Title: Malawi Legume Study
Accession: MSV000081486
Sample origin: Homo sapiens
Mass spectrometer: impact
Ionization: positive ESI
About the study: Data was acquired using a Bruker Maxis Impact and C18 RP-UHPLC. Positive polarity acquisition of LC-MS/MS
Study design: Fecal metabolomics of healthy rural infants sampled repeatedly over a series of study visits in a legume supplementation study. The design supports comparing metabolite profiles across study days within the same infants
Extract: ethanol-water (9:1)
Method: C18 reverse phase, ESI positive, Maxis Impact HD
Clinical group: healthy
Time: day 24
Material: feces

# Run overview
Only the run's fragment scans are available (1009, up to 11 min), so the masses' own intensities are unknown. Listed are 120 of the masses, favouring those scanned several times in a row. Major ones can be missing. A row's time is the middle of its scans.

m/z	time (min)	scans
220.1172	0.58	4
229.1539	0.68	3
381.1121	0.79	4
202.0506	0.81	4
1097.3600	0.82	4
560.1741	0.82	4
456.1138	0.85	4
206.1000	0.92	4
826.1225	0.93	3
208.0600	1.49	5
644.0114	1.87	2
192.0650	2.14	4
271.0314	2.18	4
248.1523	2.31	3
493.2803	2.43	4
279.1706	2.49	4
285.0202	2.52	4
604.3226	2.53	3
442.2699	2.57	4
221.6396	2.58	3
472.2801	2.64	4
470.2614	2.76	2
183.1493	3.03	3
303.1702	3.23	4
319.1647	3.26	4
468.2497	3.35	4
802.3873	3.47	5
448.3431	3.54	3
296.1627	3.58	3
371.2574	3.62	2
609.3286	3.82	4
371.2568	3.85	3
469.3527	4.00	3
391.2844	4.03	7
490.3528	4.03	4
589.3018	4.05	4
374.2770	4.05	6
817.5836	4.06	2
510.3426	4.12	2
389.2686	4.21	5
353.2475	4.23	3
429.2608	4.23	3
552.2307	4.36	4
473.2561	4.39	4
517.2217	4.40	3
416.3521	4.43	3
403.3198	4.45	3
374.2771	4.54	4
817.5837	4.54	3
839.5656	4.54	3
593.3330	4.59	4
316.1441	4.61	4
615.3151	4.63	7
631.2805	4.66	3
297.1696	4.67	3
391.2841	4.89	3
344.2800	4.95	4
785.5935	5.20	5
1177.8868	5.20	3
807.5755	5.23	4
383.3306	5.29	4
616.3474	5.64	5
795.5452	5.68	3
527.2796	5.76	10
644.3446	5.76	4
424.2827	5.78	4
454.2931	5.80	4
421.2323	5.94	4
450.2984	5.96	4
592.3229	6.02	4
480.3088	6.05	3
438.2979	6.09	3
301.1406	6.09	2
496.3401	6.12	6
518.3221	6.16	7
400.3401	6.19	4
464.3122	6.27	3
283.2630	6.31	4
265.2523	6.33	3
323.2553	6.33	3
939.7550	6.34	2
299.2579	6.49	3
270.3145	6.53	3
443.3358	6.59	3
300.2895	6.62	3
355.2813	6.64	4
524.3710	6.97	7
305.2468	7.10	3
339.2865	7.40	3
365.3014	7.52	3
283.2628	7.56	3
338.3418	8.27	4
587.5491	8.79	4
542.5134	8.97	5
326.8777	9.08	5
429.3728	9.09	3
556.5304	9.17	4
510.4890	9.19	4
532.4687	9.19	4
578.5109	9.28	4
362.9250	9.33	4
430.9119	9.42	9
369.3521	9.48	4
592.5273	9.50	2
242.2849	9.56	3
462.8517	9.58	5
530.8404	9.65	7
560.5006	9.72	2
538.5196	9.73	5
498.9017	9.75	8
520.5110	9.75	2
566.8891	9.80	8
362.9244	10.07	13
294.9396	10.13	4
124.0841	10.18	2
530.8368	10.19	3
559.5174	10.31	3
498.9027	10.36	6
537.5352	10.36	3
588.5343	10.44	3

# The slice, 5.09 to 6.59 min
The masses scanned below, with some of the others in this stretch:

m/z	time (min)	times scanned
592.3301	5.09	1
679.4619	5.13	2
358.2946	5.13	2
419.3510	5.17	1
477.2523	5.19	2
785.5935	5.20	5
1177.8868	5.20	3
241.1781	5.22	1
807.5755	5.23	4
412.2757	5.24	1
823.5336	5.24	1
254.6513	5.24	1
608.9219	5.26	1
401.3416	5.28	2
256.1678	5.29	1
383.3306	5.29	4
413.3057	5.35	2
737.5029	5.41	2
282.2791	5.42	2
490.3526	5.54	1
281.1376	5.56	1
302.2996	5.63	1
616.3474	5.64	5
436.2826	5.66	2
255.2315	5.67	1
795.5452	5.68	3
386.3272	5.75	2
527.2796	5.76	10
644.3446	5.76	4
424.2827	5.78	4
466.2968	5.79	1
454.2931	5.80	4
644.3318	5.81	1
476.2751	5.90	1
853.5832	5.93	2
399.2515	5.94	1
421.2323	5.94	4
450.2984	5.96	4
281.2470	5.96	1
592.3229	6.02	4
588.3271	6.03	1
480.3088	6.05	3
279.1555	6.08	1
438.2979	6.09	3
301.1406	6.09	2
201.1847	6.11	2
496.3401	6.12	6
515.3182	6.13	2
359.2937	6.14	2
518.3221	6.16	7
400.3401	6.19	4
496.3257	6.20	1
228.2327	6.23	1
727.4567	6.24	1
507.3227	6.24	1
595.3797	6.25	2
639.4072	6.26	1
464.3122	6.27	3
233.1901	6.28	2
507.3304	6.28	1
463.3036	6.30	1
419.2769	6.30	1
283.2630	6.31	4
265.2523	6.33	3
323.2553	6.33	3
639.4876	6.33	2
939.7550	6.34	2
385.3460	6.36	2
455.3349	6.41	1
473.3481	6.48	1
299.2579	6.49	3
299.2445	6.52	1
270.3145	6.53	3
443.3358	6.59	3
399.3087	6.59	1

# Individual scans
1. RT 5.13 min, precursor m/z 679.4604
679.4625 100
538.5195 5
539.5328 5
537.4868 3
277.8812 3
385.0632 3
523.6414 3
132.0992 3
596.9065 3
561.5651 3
Best ion formula, uncertain: C33H68NaO12+. This ion alone may not settle the call.

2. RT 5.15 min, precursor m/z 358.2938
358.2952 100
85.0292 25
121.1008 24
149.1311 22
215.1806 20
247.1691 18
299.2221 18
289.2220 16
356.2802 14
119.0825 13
Precursor loses C3H9N to 299.2221. Best ion formula, uncertain: C20H40NO4+. A better scan would help confirm this.

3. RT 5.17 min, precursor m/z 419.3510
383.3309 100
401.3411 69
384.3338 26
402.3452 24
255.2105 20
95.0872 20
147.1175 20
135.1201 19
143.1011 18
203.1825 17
Precursor loses H2O to 401.3411, 2 H2O to 383.3309. Ion formula C27H47O3+; adduct and structure open.

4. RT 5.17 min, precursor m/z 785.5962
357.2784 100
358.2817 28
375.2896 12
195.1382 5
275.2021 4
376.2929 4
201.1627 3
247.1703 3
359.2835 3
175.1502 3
Ion formula C48H81O8+; adduct and structure open. Confidence 1.00. Likely class: Steroids and steroid derivatives.

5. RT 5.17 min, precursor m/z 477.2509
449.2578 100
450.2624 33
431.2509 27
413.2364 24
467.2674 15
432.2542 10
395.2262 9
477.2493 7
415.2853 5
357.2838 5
Precursor loses CO to 449.2578, CH2O2 + H2O to 413.2364.

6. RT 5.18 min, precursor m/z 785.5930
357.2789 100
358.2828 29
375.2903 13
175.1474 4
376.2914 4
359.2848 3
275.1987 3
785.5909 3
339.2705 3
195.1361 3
Ion formula C48H81O8+; adduct and structure open. Confidence 1.00. Likely class: Steroids and steroid derivatives.

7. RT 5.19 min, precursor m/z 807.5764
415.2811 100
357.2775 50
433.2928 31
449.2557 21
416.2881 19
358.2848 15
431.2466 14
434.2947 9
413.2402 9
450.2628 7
Ion formula C48H80NaO8+; adduct and structure open. Confidence 1.00. Likely class: Steroids and steroid derivatives.

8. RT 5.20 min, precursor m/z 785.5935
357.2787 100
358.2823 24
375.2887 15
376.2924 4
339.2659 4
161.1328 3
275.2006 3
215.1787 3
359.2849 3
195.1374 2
Ion formula C48H81O8+; adduct and structure open. Confidence 1.00.

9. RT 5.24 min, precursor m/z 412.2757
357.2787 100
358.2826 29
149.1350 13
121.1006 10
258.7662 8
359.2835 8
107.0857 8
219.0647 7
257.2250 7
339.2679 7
By mass alone: 107.0857 C8H11+.

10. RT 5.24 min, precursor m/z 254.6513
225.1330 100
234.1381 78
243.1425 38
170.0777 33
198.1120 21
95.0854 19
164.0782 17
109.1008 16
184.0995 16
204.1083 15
Not annotated.

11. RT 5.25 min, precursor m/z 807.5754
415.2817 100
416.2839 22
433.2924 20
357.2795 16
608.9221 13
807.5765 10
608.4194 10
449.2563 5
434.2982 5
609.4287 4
Ion formula C48H80NaO8+; adduct and structure open. Confidence 1.00. Likely class: Steroids and steroid derivatives.

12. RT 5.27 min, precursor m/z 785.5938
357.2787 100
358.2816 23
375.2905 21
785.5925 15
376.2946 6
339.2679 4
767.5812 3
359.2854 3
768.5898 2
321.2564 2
Ion formula C48H81O8+; adduct and structure open. Confidence 1.00. Likely class: Steroids and steroid derivatives.

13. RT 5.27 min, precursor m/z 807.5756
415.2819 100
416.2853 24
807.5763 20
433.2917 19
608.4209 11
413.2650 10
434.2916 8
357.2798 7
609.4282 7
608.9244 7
Ion formula C48H80NaO8+; adduct and structure open. Confidence 1.00. Likely class: Steroids and steroid derivatives.

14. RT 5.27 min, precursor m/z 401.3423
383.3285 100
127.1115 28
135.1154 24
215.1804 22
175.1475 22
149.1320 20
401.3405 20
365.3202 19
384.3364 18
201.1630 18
Ion formula C27H45O2+; adduct and structure open. Confidence 0.99.
Ranked candidates for C27H44O2 [M+H]+: 24-oxocholesterol (LMST01010133), CC(C)C(=O)CCC(C)C1CCC2C3CC=C4CC(O)CCC4(C)C3CCC12C (26%); CC(C)C(=O)CCC(C)C1CCC2C3C(O)CC4=CCCCC4(C)C3CCC12C (8%); CCCC(=O)CCC(C)C1CCC2C3CC=C4CC(O)CCC4(C)C3CCC12C (5%); CC(C)C(=O)CCC(C)C1CCC2C3CC=C4CCCC(O)C4(C)C3CCC12C (4%); CC(CCC(O)C1(C)CO1)C1CCC2C3CC=C4CCCCC4(C)C3CCC12C (3%); other (54%)

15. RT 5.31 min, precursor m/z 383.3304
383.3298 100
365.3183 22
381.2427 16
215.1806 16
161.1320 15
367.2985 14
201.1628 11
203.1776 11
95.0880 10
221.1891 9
Precursor loses H2O to 365.3183. Best ion formula, uncertain: C27H43O+.

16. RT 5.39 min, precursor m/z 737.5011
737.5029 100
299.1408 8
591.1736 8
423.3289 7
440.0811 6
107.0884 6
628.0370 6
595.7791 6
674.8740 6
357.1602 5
Best ion formula, uncertain: C36H74NaO13+. This ion alone may not settle the call.

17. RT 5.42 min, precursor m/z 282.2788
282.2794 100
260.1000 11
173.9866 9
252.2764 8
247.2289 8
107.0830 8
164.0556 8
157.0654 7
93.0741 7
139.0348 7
Best ion formula, uncertain: C18H36NO+.

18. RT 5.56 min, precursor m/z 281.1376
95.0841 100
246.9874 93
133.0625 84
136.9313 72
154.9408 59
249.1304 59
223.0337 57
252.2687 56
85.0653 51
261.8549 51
Best ion formula, uncertain: C15H21O5+. A better scan would help confirm this. Some main peaks are unassigned, so the spectrum may be mixed.

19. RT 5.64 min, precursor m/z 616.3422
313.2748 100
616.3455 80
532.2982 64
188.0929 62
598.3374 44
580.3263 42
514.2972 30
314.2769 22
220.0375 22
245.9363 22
Ion C27H55NO12P+, likely [M+H]+ of C27H54NO12P; structure open. Confidence 0.82. Likely class: Glycerophospholipids. A better scan would help confirm this.
Ranked candidates for C27H54NO12P [M+H]+: CCCCCCCCCCCCCCCC(=O)OCC(O)COP(=O)(O)OCCNCC1(O)OCC(O)C(O)C1O (27%); CCCCCCCCCCCCCCCC(=O)OC(CO)COP(=O)(O)OCCNCC1(O)OCC(O)C(O)C1O (17%); other (56%)

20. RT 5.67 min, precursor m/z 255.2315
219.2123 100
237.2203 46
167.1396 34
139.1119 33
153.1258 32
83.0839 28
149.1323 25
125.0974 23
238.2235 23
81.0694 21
Precursor loses H2O to 237.2203. Ion formula C16H31O2+; adduct and structure open. Some main peaks are unassigned, so the spectrum may be mixed.

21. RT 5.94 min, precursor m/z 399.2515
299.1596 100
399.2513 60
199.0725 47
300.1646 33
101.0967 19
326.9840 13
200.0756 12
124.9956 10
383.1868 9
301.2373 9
Tentatively Tri(butoxyethyl)phosphate, CCCCOCCOP(=O)(OCCOCCCC)OCCOCCCC or a related isomer (C18H39O7P, [M+H]+). Confidence 0.58. Likely class: Organic phosphoric acids and derivatives.

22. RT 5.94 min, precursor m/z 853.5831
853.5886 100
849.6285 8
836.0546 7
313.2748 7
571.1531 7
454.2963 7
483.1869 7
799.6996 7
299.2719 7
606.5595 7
Ion formula C42H86NaO15+; adduct and structure open. This ion alone may not settle the call.

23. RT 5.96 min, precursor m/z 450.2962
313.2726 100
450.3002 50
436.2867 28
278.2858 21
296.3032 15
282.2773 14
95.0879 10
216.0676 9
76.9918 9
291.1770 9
Tentatively the lipid LPE O-17:2 (C22H44NO6P, [M+H]+). A better scan would help confirm this. Confidence 0.68.

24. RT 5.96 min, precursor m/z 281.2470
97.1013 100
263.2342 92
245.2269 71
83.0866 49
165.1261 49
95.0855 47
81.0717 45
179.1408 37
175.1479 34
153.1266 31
Precursor loses 2 H2O to 245.2269. Ion formula C18H33O2+; adduct and structure open. A better scan would help confirm this.

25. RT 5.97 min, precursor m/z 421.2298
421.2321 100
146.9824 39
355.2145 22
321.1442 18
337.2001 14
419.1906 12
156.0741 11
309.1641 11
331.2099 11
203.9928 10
Elutes with scan 21, and the two masses fit one molecule, C18H39O7P, as [M+H]+ there and [M+Na]+ here. So this ion is probably C18H39NaO7P+.

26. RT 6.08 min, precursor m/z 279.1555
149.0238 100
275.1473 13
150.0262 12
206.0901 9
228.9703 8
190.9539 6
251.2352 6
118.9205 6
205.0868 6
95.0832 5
Best ion formula, uncertain: C14H24NaO4+. A better scan would help confirm this.

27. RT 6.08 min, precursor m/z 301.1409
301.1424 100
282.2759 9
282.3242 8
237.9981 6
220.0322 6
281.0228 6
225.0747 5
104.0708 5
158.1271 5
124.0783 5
Best ion formula, uncertain: C16H22NaO4+. A better scan would help confirm this.

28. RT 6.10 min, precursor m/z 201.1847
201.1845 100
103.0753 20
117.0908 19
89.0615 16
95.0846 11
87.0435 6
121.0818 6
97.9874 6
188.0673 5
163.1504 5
Ion C12H25O2+, likely [M+H]+ of C12H24O2; structure open.

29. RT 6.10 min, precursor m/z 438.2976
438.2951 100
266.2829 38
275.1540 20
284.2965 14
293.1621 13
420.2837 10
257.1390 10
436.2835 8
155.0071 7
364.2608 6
Tentatively the lipid LPE O-16:1 (C21H44NO6P, [M+H]+).

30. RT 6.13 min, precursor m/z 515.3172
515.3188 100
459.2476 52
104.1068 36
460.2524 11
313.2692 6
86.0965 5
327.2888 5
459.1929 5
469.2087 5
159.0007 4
By mass alone: 104.1068 C5H14NO+, 86.0965 C5H12N+. Commonly read as 104.1068 (choline), though other structures fit.

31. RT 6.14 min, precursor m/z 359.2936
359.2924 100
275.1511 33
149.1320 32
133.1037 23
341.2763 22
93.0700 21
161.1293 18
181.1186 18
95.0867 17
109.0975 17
Best ion formula, uncertain: C24H39O2+. Some main peaks are unassigned, so the spectrum may be mixed.

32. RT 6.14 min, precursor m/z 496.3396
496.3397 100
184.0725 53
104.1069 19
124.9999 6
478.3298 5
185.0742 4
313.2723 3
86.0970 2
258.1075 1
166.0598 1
LPC 16:0, C24H50NO7P, [M+H]+; lysophosphatidylcholine by its class-specific fragments.

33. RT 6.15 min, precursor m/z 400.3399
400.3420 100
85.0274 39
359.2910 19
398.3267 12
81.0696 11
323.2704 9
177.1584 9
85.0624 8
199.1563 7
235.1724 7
Ion formula C23H46NO4+; adduct and structure open. A better scan would help confirm this.

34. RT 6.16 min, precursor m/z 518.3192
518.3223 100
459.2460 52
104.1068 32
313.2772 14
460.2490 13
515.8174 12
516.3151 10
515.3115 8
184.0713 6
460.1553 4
Elutes with scan 32, and together they fit one molecule, C24H50NO7P, as [M+H]+ there and [M+Na]+ here. Precursor loses C3H9N to 459.2460. Probably LPC 16:0, C24H50NO7P, as [M+Na]+. Confidence 0.73.

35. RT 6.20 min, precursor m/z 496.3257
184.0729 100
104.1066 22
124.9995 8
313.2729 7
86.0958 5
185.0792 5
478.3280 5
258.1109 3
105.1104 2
By mass alone: 104.1066 C5H14NO+, 86.0958 C5H12N+. Commonly read as 104.1066 (choline), though other structures fit. Tentative formulas, best first: C25H47NNaO7+, score 0.08.

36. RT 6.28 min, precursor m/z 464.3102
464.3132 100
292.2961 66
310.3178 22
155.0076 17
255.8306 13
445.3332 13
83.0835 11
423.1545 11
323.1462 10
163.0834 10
Best ion formula, uncertain: C23H47NO6P+. A better scan would help confirm this.

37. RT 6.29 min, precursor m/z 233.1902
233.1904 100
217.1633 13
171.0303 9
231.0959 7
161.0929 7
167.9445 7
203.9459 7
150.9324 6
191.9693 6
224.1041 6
Best ion formula, uncertain: C16H25O+. A better scan would help confirm this.

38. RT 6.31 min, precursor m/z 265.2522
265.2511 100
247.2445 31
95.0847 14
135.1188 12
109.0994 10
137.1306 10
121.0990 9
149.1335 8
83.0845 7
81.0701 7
Ion formula C18H33O+; adduct and structure open. A better scan would help confirm this.

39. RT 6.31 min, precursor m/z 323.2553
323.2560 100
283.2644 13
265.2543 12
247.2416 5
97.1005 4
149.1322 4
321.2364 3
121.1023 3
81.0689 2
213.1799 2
Best ion formula, uncertain: C18H36NaO3+. Confidence 0.85.

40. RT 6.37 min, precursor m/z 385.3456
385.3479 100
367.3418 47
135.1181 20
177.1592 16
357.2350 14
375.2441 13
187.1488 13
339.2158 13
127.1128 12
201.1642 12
By mass alone: 135.1181 C10H15+, 127.1128 C8H15O+.

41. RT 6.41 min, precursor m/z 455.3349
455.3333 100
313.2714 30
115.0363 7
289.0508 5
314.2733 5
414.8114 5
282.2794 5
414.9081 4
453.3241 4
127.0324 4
Best ion formula, uncertain: C24H48NaO6+. A better scan would help confirm this.

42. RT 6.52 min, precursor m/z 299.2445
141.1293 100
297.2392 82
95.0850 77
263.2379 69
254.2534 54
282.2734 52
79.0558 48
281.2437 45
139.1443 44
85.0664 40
Unassigned.

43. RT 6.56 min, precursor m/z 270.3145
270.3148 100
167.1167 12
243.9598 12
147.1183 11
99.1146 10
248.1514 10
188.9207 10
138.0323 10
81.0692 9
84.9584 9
Best ion formula, uncertain: C18H40N+. A better scan would help confirm this.

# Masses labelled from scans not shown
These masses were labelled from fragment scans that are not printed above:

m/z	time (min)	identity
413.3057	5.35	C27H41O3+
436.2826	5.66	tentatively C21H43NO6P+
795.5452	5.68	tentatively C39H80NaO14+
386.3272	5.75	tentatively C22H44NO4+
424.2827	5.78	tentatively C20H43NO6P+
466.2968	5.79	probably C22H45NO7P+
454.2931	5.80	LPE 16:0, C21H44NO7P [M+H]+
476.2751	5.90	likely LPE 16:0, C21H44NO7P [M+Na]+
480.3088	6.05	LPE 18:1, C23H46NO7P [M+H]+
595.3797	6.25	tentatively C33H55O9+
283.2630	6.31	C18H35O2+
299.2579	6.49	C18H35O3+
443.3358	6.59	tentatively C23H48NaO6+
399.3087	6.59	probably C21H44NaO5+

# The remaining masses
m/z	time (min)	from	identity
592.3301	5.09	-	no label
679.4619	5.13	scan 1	tentatively C33H68NaO12+
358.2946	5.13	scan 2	tentatively C20H40NO4+
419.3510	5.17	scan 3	probably C27H47O3+
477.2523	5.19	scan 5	no label
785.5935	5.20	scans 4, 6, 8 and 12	C48H81O8+
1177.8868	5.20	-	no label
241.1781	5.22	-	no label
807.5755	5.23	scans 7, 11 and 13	C48H80NaO8+
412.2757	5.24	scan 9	no label
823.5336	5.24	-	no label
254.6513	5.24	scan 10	no label
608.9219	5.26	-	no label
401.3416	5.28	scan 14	C27H45O2+
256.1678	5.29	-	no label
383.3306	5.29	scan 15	tentatively C27H43O+
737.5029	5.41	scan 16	tentatively C36H74NaO13+
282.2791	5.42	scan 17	tentatively C18H36NO+
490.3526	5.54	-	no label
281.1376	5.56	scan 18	tentatively C15H21O5+ (the spectrum may be mixed)
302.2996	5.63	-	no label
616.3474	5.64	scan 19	probably C27H54NO12P [M+H]+
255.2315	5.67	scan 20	probably C16H31O2+ (the spectrum may be mixed)
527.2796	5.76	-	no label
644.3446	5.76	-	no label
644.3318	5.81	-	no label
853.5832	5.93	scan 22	probably C42H86NaO15+
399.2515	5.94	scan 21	tentatively Tri(butoxyethyl)phosphate or an isomer, C18H39O7P [M+H]+, usually a lab contaminant
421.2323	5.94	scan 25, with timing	probably [M+Na]+ of the molecule that gives 399.2515 (tentatively Tri(butoxyethyl)phosphate or an isomer), usually a lab contaminant
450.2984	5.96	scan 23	tentatively LPE O-17:2, C22H44NO6P [M+H]+
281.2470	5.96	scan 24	probably C18H33O2+
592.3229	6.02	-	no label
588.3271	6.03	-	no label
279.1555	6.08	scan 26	tentatively C14H24NaO4+
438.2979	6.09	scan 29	tentatively LPE O-16:1, C21H44NO6P [M+H]+
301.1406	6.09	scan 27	tentatively C16H22NaO4+
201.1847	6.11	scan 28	probably C12H24O2 [M+H]+
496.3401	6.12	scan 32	LPC 16:0, C24H50NO7P [M+H]+
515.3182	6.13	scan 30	no label
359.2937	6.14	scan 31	tentatively C24H39O2+ (the spectrum may be mixed)
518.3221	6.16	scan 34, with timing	probably [M+Na]+ of the molecule that gives 496.3401 (LPC 16:0)
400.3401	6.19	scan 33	probably C23H46NO4+
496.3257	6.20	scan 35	no label
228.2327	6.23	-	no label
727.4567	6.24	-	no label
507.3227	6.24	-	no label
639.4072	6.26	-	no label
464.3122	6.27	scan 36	tentatively C23H47NO6P+
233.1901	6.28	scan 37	tentatively C16H25O+
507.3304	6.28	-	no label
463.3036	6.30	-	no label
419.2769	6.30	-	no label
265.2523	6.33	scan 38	probably C18H33O+
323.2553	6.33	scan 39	tentatively C18H36NaO3+
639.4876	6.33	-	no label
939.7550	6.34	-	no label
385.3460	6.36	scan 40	no label
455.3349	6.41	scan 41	tentatively C24H48NaO6+
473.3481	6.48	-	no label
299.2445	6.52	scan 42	no label
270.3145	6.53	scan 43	tentatively C18H40N+

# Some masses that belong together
- At 5.94 min, 2 masses probably come from one molecule, tentatively Tri(butoxyethyl)phosphate or an isomer (C18H39O7P), usually a lab contaminant: 399.2515 [M+H]+ and 421.2323 [M+Na]+.
- At 6.12 min, 2 masses probably come from one molecule, LPC 16:0 (C24H50NO7P): 496.3401 [M+H]+ and 518.3221 [M+Na]+.